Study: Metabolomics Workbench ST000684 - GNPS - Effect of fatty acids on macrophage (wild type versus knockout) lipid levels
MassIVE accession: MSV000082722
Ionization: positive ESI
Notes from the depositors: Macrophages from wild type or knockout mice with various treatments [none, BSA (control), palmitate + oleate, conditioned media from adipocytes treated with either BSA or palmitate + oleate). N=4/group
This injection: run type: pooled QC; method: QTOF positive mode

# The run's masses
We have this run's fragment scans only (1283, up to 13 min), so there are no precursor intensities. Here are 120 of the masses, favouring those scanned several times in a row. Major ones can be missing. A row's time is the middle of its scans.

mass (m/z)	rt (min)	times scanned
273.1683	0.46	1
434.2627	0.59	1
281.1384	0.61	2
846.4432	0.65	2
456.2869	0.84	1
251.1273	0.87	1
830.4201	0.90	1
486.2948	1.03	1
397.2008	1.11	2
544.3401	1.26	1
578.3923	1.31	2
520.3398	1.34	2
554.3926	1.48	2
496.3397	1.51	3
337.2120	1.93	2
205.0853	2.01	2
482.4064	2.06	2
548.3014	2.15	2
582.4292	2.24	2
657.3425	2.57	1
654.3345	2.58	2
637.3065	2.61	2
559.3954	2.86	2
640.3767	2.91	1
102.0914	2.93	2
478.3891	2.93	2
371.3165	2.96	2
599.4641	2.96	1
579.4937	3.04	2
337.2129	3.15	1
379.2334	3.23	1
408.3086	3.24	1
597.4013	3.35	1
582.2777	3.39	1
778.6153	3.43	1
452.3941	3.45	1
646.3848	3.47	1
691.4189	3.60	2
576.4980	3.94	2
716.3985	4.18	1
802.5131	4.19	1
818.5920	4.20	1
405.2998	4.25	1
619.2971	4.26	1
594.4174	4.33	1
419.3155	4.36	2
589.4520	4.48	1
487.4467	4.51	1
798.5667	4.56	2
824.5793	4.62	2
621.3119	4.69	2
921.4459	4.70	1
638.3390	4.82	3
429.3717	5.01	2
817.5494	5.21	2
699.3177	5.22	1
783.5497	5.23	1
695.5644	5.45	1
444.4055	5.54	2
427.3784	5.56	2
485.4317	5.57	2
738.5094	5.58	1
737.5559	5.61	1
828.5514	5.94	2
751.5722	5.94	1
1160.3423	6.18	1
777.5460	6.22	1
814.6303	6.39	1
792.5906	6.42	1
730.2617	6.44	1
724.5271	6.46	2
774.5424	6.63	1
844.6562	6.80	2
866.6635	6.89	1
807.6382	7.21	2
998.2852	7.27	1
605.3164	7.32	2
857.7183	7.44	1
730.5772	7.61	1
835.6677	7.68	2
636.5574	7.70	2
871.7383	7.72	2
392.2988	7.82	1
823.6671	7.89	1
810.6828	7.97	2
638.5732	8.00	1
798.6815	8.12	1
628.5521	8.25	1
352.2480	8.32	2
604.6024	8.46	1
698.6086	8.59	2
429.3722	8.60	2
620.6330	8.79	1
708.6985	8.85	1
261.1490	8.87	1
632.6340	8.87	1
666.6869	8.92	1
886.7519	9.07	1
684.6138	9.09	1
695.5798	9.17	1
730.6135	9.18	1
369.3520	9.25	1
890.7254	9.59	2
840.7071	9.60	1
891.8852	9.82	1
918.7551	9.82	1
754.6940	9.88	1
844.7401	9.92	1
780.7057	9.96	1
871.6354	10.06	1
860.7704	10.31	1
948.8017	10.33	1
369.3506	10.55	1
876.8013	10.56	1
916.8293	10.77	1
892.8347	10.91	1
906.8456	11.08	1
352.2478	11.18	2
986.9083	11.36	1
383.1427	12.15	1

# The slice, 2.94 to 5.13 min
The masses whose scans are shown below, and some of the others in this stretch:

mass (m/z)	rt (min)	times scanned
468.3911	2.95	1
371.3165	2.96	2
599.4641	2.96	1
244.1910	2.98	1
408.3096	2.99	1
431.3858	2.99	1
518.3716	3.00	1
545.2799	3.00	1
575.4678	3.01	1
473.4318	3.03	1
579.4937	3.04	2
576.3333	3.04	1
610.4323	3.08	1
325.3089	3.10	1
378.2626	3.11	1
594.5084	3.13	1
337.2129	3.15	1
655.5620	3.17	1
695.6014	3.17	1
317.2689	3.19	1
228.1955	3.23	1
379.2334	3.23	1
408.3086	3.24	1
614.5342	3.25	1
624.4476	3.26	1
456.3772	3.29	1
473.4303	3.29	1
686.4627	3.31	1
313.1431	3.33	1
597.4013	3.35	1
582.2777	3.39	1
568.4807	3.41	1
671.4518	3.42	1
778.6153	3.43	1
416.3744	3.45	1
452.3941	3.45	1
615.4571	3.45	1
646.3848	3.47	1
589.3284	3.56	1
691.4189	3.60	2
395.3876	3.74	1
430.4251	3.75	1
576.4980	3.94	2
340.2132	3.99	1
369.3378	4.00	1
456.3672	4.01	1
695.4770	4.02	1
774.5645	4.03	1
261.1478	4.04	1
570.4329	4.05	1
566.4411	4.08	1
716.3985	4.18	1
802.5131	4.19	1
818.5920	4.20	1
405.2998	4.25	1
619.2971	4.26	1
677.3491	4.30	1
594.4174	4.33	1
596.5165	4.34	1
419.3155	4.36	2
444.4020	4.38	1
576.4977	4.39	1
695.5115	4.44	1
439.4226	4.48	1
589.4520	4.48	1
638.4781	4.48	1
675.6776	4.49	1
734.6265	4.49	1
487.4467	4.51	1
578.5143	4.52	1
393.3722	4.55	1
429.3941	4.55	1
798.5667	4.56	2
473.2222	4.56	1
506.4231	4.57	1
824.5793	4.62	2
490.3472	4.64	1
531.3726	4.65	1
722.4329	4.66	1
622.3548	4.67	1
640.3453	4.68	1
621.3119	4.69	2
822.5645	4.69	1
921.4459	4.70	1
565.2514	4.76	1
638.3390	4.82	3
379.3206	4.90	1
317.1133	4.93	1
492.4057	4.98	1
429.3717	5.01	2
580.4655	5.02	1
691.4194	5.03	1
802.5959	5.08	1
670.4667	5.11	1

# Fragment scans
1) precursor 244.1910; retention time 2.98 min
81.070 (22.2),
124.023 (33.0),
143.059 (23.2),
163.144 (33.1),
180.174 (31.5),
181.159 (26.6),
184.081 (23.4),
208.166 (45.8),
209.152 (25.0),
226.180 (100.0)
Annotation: Likely formula C13H25NO3 ([M+H]+, ion C13H26NO3+).

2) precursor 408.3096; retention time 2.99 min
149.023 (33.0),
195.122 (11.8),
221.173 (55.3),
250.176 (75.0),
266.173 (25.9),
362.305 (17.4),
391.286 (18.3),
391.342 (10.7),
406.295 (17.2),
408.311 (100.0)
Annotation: Ion formula C24H42NO4+; adduct and structure open. A better scan would help confirm this.

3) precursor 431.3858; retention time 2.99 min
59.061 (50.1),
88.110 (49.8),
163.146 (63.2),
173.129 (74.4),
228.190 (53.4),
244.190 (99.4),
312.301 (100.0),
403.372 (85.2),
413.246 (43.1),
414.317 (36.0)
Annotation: Small ions: 59.061 C2H7N2+.

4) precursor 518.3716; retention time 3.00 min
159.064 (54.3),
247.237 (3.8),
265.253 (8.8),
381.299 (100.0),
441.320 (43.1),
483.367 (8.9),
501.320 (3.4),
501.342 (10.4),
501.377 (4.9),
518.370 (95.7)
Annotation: [M+NH4]+ of C27H48O8; a weak lead is 2,3-diacetyloxypropyl 12-acetyloxyoctadecanoate, CCCCCCC(CCCCCCCCCCC(=O)OCC(COC(C)=O)OC(C)=O)OC(C)=O or something close to it. (p = 0.52).
Chance of each structure for C27H48O8 [M+NH4]+:
  2,3-diacetyloxypropyl 12-acetyloxyoctadecanoate, CCCCCCC(CCCCCCCCCCC(=O)OCC(COC(C)=O)OC(C)=O)OC(C)=O, p=39%
  1,3-diacetyloxypropan-2-yl 12-acetyloxyoctadecanoate, CCCCCCC(CCCCCCCCCCC(=O)OC(COC(C)=O)COC(C)=O)OC(C)=O, p=7%
  2,3-diacetyloxypropyl 10-acetyloxyoctadecanoate, CCCCCCCCC(CCCCCCCCC(=O)OCC(COC(C)=O)OC(C)=O)OC(C)=O, p=4%
  none of these, p=50%
Peak formulas, by exact mass:
  159.064 C7H11O4+
  265.253 C18H33O+
  381.299 C23H41O4+ (loss of C4H11NO4)
  441.320 C25H45O6+ (loss of C2H7NO2)
  501.342 C27H49O8+ (loss of NH3)
  518.370 C27H52NO8+ (precursor)

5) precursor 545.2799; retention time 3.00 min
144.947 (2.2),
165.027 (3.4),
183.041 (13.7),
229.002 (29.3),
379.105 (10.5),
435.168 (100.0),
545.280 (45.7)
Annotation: Formula candidates: C32H43NaO4P+, score 0.08.

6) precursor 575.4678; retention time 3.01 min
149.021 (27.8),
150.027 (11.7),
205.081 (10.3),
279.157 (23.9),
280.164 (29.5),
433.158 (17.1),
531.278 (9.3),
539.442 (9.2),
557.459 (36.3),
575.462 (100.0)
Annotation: Unassigned.

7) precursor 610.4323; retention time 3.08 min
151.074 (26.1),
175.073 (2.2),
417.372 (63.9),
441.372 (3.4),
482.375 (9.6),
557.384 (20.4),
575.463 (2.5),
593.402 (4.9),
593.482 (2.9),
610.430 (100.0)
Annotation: Likely formula C34H56O8 ([M+NH4]+, ion C34H60NO8+). (p = 1.00).
Chance of each structure for C34H56O8 [M+NH4]+:
  Cc1c(OC2OC(C(=O)O)C(O)C(O)C2O)cc2c(c1C)OC(C)(CCCC(C)CCCC(C)CCCC(C)C)CC2 (in silico), p=19%
  none of these, p=81%
Peak formulas, by exact mass:
  151.074 C9H11O2+
  417.372 C28H49O2+ (loss of C6H11NO6)
  441.372 C30H49O2+ (loss of C4H11NO6)
  482.375 C32H50O3+•
  557.384 C34H53O6+ (loss of 2 H2O + NH3)
  593.402 C34H57O8+ (loss of NH3)
  610.430 C34H60NO8+ (precursor)

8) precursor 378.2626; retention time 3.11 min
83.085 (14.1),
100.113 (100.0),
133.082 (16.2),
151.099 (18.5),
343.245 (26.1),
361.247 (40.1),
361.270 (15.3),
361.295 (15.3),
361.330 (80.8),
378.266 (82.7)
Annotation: Small ions: 100.113 C6H14N+, 83.085 C6H11+.

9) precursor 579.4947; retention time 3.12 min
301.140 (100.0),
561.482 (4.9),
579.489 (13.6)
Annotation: Formula candidates: C31H67N2O7+, score 0.26.

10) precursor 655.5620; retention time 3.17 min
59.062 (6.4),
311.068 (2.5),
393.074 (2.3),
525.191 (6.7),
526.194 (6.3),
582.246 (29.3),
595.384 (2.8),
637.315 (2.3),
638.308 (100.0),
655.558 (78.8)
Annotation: Ion formula C38H75N2O6+; adduct and structure open. Another ion of the same compound would help confirm this.

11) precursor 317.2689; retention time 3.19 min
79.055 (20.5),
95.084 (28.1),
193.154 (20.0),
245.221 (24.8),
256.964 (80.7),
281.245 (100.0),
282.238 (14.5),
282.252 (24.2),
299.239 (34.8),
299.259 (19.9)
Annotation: Best ion formula, uncertain: C18H37O4+.

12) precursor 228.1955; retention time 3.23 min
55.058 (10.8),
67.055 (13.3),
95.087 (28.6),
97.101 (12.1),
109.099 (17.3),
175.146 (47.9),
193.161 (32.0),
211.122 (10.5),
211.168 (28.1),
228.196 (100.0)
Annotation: Ion formula C13H26NO2+; adduct and structure open. A better scan would help confirm this.

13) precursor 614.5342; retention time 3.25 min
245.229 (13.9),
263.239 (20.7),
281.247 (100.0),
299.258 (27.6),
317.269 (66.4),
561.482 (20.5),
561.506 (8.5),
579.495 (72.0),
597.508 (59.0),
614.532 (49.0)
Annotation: Likely formula C36H68O6 ([M+NH4]+, ion C36H72NO6+). (p = 0.88).
Peak formulas, by exact mass:
  281.247 C18H33O2+
  299.258 C18H35O3+
  317.269 C18H37O4+
  561.506 C33H69O6+ (loss of C3H3N)
  579.495 C36H67O5+ (loss of H2O + NH3)
  597.508 C36H69O6+ (loss of NH3)
  614.532 C36H72NO6+ (precursor)

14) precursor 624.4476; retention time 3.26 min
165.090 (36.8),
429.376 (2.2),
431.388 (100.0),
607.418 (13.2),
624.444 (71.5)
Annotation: Likely formula C35H58O8 ([M+NH4]+, ion C35H62NO8+). (p = 1.00).
Chance of each structure for C35H58O8 [M+NH4]+:
  Cc1c(C)c2c(c(C)c1OC1OC(C(=O)O)C(O)C(O)C1O)CCC(C)(CCCC(C)CCCC(C)CCCC(C)C)O2 (in silico), p=23%
  none of these, p=77%
Peak formulas, by exact mass:
  165.090 C10H13O2+
  431.388 C29H51O2+ (loss of C6H11NO6)
  607.418 C35H59O8+ (loss of NH3)
  624.444 C35H62NO8+ (precursor)

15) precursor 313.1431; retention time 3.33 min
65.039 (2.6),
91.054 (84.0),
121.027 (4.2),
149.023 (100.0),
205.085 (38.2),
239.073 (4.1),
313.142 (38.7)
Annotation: Likely Benzyl butyl phthalate, CCCCOC(=O)c1ccccc1C(=O)OCc1ccccc1 or a close isomer (C19H20O4, [M+H]+). (p = 0.81).
Chance of each structure for C19H20O4 [M+H]+:
  Benzyl butyl phthalate, CCCCOC(=O)c1ccccc1C(=O)OCc1ccccc1, p=45%
  none of these, p=55%
Peak formulas, by exact mass:
  91.054 C7H7+
  149.023 C8H5O3+ (loss of C11H16O)
  205.085 C12H13O3+ (loss of C7H8O)
  313.142 C19H21O4+ (precursor)

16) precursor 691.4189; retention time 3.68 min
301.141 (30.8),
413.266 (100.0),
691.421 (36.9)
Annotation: Best ion formula, uncertain: C40H60NaO8+. A better scan would help confirm this. (p = 0.85).
Peak formulas, by exact mass:
  301.141 C16H22NaO4+
  691.421 C40H60NaO8+ (precursor)

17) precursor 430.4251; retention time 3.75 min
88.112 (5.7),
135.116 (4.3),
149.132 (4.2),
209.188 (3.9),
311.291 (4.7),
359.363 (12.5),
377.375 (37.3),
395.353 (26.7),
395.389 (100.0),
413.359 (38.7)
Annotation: Neutral losses: H2O + NH3 to 395.389. Small ions: 88.112 C5H14N+.

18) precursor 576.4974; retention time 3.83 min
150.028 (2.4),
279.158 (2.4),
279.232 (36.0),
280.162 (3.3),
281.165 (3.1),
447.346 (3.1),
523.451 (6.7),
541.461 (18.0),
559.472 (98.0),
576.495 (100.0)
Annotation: Likely formula C36H62O4 ([M+NH4]+, ion C36H66NO4+). (p = 0.97).
Peak formulas, by exact mass:
  279.232 C18H31O2+
  523.451 C36H59O2+ (loss of 2 H2O + NH3)
  541.461 C36H61O3+ (loss of H2O + NH3)
  559.472 C36H63O4+ (loss of NH3)
  576.495 C36H66NO4+ (precursor)

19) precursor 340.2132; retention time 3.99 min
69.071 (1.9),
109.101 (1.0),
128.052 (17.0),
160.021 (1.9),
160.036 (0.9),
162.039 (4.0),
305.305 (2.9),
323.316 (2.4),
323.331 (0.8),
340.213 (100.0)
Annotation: Small ions: 109.101 C8H13+, 69.071 C5H9+.

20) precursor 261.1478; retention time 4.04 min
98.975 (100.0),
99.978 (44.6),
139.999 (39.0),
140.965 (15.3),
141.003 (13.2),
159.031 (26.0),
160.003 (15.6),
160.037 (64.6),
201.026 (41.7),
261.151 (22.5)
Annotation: Unknown.

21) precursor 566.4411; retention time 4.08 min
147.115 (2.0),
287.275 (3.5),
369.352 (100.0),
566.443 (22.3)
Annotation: [M+NH4]+ of C33H56O6; a weak lead is cholesteryl galactoside, CC(C)CCCC(C)C1CCC2C3CC=C4CC(OC5OC(CO)C(O)C(O)C5O)CCC4(C)C3CCC12C or something close to it. (p = 0.64).
Peak formulas, by exact mass:
  369.352 C27H45+ (loss of C6H15NO6)
  566.443 C33H60NO6+ (precursor)

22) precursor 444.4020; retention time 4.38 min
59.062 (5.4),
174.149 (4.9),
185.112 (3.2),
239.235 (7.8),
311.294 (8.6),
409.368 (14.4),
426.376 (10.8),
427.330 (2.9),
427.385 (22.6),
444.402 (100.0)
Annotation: Best ion formula, uncertain: C26H54NO4+. A better scan would help confirm this.

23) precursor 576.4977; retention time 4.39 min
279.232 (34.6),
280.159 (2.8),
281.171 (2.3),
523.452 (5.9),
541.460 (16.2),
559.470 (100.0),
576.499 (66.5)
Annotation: Likely formula C36H62O4 ([M+NH4]+, ion C36H66NO4+). (p = 0.97).
Peak formulas, by exact mass:
  279.232 C18H31O2+
  523.452 C36H59O2+ (loss of 2 H2O + NH3)
  541.460 C36H61O3+ (loss of H2O + NH3)
  559.470 C36H63O4+ (loss of NH3)
  576.499 C36H66NO4+ (precursor)

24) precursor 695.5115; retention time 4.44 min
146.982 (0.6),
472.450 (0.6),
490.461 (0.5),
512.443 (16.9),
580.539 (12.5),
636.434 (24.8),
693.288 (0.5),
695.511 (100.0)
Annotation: [M+Na]+ of SM 32:2;O2, C37H73N2O6P. (p = 0.96).
Peak formulas, by exact mass:
  636.434 C34H64NNaO6P+ (loss of C3H9N)
  695.511 C37H73N2NaO6P+ (precursor)

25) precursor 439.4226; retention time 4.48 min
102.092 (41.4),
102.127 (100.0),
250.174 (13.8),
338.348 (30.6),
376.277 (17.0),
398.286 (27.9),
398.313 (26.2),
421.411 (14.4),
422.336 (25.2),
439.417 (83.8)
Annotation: Neutral losses: H2O to 421.411. Small ions: 102.127 C6H16N+.

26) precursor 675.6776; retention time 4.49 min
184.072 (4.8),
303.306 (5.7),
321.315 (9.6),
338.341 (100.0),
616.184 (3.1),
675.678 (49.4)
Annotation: Ion formula C44H87N2O2+; adduct and structure open. (p = 0.98).
Peak formulas, by exact mass:
  321.315 C22H41O+
  338.341 C22H44NO+
  675.678 C44H87N2O2+ (precursor)

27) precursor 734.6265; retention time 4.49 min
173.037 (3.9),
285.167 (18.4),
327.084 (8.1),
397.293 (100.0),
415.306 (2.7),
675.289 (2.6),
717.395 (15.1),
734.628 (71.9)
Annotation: Formula candidates: C43H85NNaO6+, score 0.08.

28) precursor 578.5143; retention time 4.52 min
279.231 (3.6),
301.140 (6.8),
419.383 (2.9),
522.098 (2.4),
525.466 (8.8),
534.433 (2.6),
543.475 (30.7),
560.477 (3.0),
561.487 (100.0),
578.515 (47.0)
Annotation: Likely formula C36H64O4 ([M+NH4]+, ion C36H68NO4+). (p = 0.85). Likely class: Fatty Acyls.
Peak formulas, by exact mass:
  525.466 C36H61O2+ (loss of 2 H2O + NH3)
  543.475 C36H63O3+ (loss of H2O + NH3)
  561.487 C36H65O4+ (loss of NH3)
  578.515 C36H68NO4+ (precursor)

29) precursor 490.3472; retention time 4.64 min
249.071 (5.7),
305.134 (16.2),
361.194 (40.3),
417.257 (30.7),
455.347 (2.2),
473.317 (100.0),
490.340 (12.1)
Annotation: Best ion formula, uncertain: C29H49NO3P+. (p = 0.64).
Peak formulas, by exact mass:
  361.194 C21H30O3P+ (loss of C8H19N)
  473.317 C29H46O3P+ (loss of NH3)
  490.340 C29H49NO3P+ (precursor)

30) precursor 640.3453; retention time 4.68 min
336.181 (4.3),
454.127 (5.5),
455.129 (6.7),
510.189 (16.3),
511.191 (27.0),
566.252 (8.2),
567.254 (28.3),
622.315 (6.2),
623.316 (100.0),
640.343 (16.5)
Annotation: Neutral losses: NH3 to 623.316.

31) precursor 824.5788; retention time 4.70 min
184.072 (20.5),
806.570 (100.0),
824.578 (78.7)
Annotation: Best ion formula, uncertain: C46H83NO9P+. (p = 0.59).
Peak formulas, by exact mass:
  184.072 C5H15NO4P+
  806.570 C46H81NO8P+ (loss of H2O)
  824.578 C46H83NO9P+ (precursor)

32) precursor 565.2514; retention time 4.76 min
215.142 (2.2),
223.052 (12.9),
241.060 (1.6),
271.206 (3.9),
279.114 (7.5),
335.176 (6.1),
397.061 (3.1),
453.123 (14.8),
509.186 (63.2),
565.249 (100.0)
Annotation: Best ion formula, uncertain: C29H43O7P2+. (p = 0.58).
Peak formulas, by exact mass:
  223.052 C11H12O3P+
  271.206 C19H27O+
  279.114 C15H20O3P+
  335.176 C19H28O3P+
  397.061 C17H19O7P2+ (loss of C12H24)
  453.123 C21H27O7P2+ (loss of C8H16)
  509.186 C25H35O7P2+ (loss of C4H8)
  565.249 C29H43O7P2+ (precursor)

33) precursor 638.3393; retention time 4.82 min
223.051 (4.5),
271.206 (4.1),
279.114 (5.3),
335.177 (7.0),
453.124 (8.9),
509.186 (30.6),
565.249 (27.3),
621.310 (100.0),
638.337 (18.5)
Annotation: Best ion formula, uncertain: C33H54NO7P2+. (p = 0.59).
Chance of each structure for C33H50O7P2 [M+NH4]+:
  CC(C)(C)c1ccc(OP2OCC3(CO2)COP(=O)(Oc2ccc(C(C)(C)C)cc2C(C)(C)C)OC3)c(C(C)(C)C)c1, p=39%
  none of these, p=61%
Peak formulas, by exact mass:
  223.051 C11H12O3P+
  271.206 C19H27O+
  279.114 C15H20O3P+
  453.124 C21H27O7P2+ (loss of C12H27N)
  509.186 C25H35O7P2+ (loss of C8H19N)
  565.249 C29H43O7P2+ (loss of C4H11N)
  621.310 C33H51O7P2+ (loss of NH3)
  638.337 C33H54NO7P2+ (precursor)

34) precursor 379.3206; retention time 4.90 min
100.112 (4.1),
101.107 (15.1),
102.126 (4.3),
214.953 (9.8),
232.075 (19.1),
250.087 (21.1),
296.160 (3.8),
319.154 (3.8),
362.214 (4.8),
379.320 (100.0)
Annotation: Small ions: 101.107 C5H13N2+, 100.112 C6H14N+.

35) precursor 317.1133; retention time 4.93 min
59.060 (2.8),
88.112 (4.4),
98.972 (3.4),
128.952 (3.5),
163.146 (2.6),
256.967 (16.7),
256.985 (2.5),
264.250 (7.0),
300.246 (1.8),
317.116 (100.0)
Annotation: Small ions: 88.112 C5H14N+, 59.060 C2H7N2+.

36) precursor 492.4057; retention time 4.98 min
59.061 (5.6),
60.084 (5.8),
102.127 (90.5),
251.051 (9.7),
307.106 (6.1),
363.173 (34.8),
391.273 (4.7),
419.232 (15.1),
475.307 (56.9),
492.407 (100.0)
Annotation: Small ions: 102.127 C6H16N+, 59.061 C2H7N2+.

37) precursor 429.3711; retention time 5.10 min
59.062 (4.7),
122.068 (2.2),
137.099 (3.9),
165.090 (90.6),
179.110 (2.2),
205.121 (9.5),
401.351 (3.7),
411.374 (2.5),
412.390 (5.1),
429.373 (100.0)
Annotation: Likely formula C29H48O2 ([M+H]+, ion C29H49O2+). (p = 0.78). Likely class: Prenol lipids. A better scan would help confirm this.
Chance of each structure for C29H48O2 [M+H]+:
  Cc1c(C)c2c(c(C)c1O)CCC(C)(C=CCC(C)CCCC(C)CCCC(C)C)O2, p=17%
  Cc1c(C)c2c(c(C)c1O)CCC(C)(CCCC(C)CCCC(C)CCC1CC1C)O2, p=5%
  C=C(C)C(CCC(C)CCCC(C)C)CCC1(C)CCc2c(C)c(O)c(C)c(C)c2O1, p=4%
  CCCCCCCCCCCCCC=CCC1(C)CCc2c(C)c(O)c(C)c(C)c2O1, p=3%
  none of these, p=71%
Peak formulas, by exact mass:
  165.090 C10H13O2+
  205.121 C13H17O2+
  429.373 C29H49O2+ (precursor)

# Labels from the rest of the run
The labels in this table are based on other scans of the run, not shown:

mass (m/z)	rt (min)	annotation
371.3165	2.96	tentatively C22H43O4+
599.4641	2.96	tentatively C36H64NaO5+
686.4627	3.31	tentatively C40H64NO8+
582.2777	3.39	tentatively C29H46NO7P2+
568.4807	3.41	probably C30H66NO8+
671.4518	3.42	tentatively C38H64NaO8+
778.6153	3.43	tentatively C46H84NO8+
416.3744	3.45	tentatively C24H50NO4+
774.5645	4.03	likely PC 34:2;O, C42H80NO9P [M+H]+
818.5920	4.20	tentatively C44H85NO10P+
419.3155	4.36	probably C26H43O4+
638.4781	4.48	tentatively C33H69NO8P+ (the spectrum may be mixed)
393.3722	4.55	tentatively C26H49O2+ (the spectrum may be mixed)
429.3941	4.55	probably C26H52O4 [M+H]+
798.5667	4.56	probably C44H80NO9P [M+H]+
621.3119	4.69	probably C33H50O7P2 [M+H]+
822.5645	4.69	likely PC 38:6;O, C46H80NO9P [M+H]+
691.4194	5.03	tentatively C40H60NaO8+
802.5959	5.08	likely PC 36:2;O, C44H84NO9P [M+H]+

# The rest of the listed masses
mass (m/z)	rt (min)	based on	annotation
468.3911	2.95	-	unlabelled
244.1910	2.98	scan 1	probably C13H25NO3 [M+H]+
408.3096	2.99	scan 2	probably C24H42NO4+
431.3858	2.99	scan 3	unlabelled
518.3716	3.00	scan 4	tentatively 2,3-diacetyloxypropyl 12-acetyloxyoctadecanoate or an isomer, C27H48O8 [M+NH4]+
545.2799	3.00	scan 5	unlabelled
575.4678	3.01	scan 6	unlabelled
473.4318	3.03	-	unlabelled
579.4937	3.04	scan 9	unlabelled
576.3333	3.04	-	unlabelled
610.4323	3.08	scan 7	probably C34H56O8 [M+NH4]+
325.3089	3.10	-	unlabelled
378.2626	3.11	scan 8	unlabelled
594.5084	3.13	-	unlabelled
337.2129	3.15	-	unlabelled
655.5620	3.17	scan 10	probably C38H75N2O6+
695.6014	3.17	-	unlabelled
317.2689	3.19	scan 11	tentatively C18H37O4+
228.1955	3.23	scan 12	probably C13H26NO2+
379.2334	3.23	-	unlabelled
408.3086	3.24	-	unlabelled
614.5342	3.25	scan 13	probably C36H68O6 [M+NH4]+
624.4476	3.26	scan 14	probably C35H58O8 [M+NH4]+
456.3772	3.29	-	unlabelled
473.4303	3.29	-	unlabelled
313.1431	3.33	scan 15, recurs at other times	likely Benzyl butyl phthalate or an isomer, C19H20O4 [M+H]+, usually a lab contaminant (perhaps background, or a peak's tail)
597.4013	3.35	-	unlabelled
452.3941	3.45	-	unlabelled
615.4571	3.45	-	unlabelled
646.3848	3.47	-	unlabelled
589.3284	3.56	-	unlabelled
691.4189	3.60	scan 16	tentatively C40H60NaO8+
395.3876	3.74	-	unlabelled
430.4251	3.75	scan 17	unlabelled
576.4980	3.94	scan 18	probably C36H62O4 [M+NH4]+
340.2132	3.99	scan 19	unlabelled
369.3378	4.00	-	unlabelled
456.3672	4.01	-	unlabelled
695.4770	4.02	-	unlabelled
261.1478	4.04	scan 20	unlabelled
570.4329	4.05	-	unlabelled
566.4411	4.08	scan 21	tentatively cholesteryl galactoside or an isomer, C33H56O6 [M+NH4]+
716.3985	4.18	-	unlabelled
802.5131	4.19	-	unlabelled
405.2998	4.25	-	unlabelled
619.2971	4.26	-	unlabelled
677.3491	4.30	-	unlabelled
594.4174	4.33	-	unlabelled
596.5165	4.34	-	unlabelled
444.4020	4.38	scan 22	tentatively C26H54NO4+
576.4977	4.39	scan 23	probably C36H62O4 [M+NH4]+
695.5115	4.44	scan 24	SM 32:2;O2, C37H73N2O6P [M+Na]+
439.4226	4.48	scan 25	unlabelled
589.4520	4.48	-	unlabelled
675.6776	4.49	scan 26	C44H87N2O2+
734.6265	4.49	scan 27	unlabelled
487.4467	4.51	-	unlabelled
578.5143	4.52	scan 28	probably C36H64O4 [M+NH4]+
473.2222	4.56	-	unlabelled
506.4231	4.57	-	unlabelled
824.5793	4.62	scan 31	tentatively C46H83NO9P+
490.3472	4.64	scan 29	tentatively C29H49NO3P+
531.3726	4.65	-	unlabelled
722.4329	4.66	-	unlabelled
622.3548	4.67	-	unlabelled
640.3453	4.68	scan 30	unlabelled
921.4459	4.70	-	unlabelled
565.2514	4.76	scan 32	tentatively C29H43O7P2+
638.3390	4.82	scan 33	tentatively C33H54NO7P2+
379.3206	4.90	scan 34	unlabelled
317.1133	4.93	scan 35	unlabelled
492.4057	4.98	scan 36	unlabelled
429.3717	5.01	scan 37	probably C29H48O2 [M+H]+
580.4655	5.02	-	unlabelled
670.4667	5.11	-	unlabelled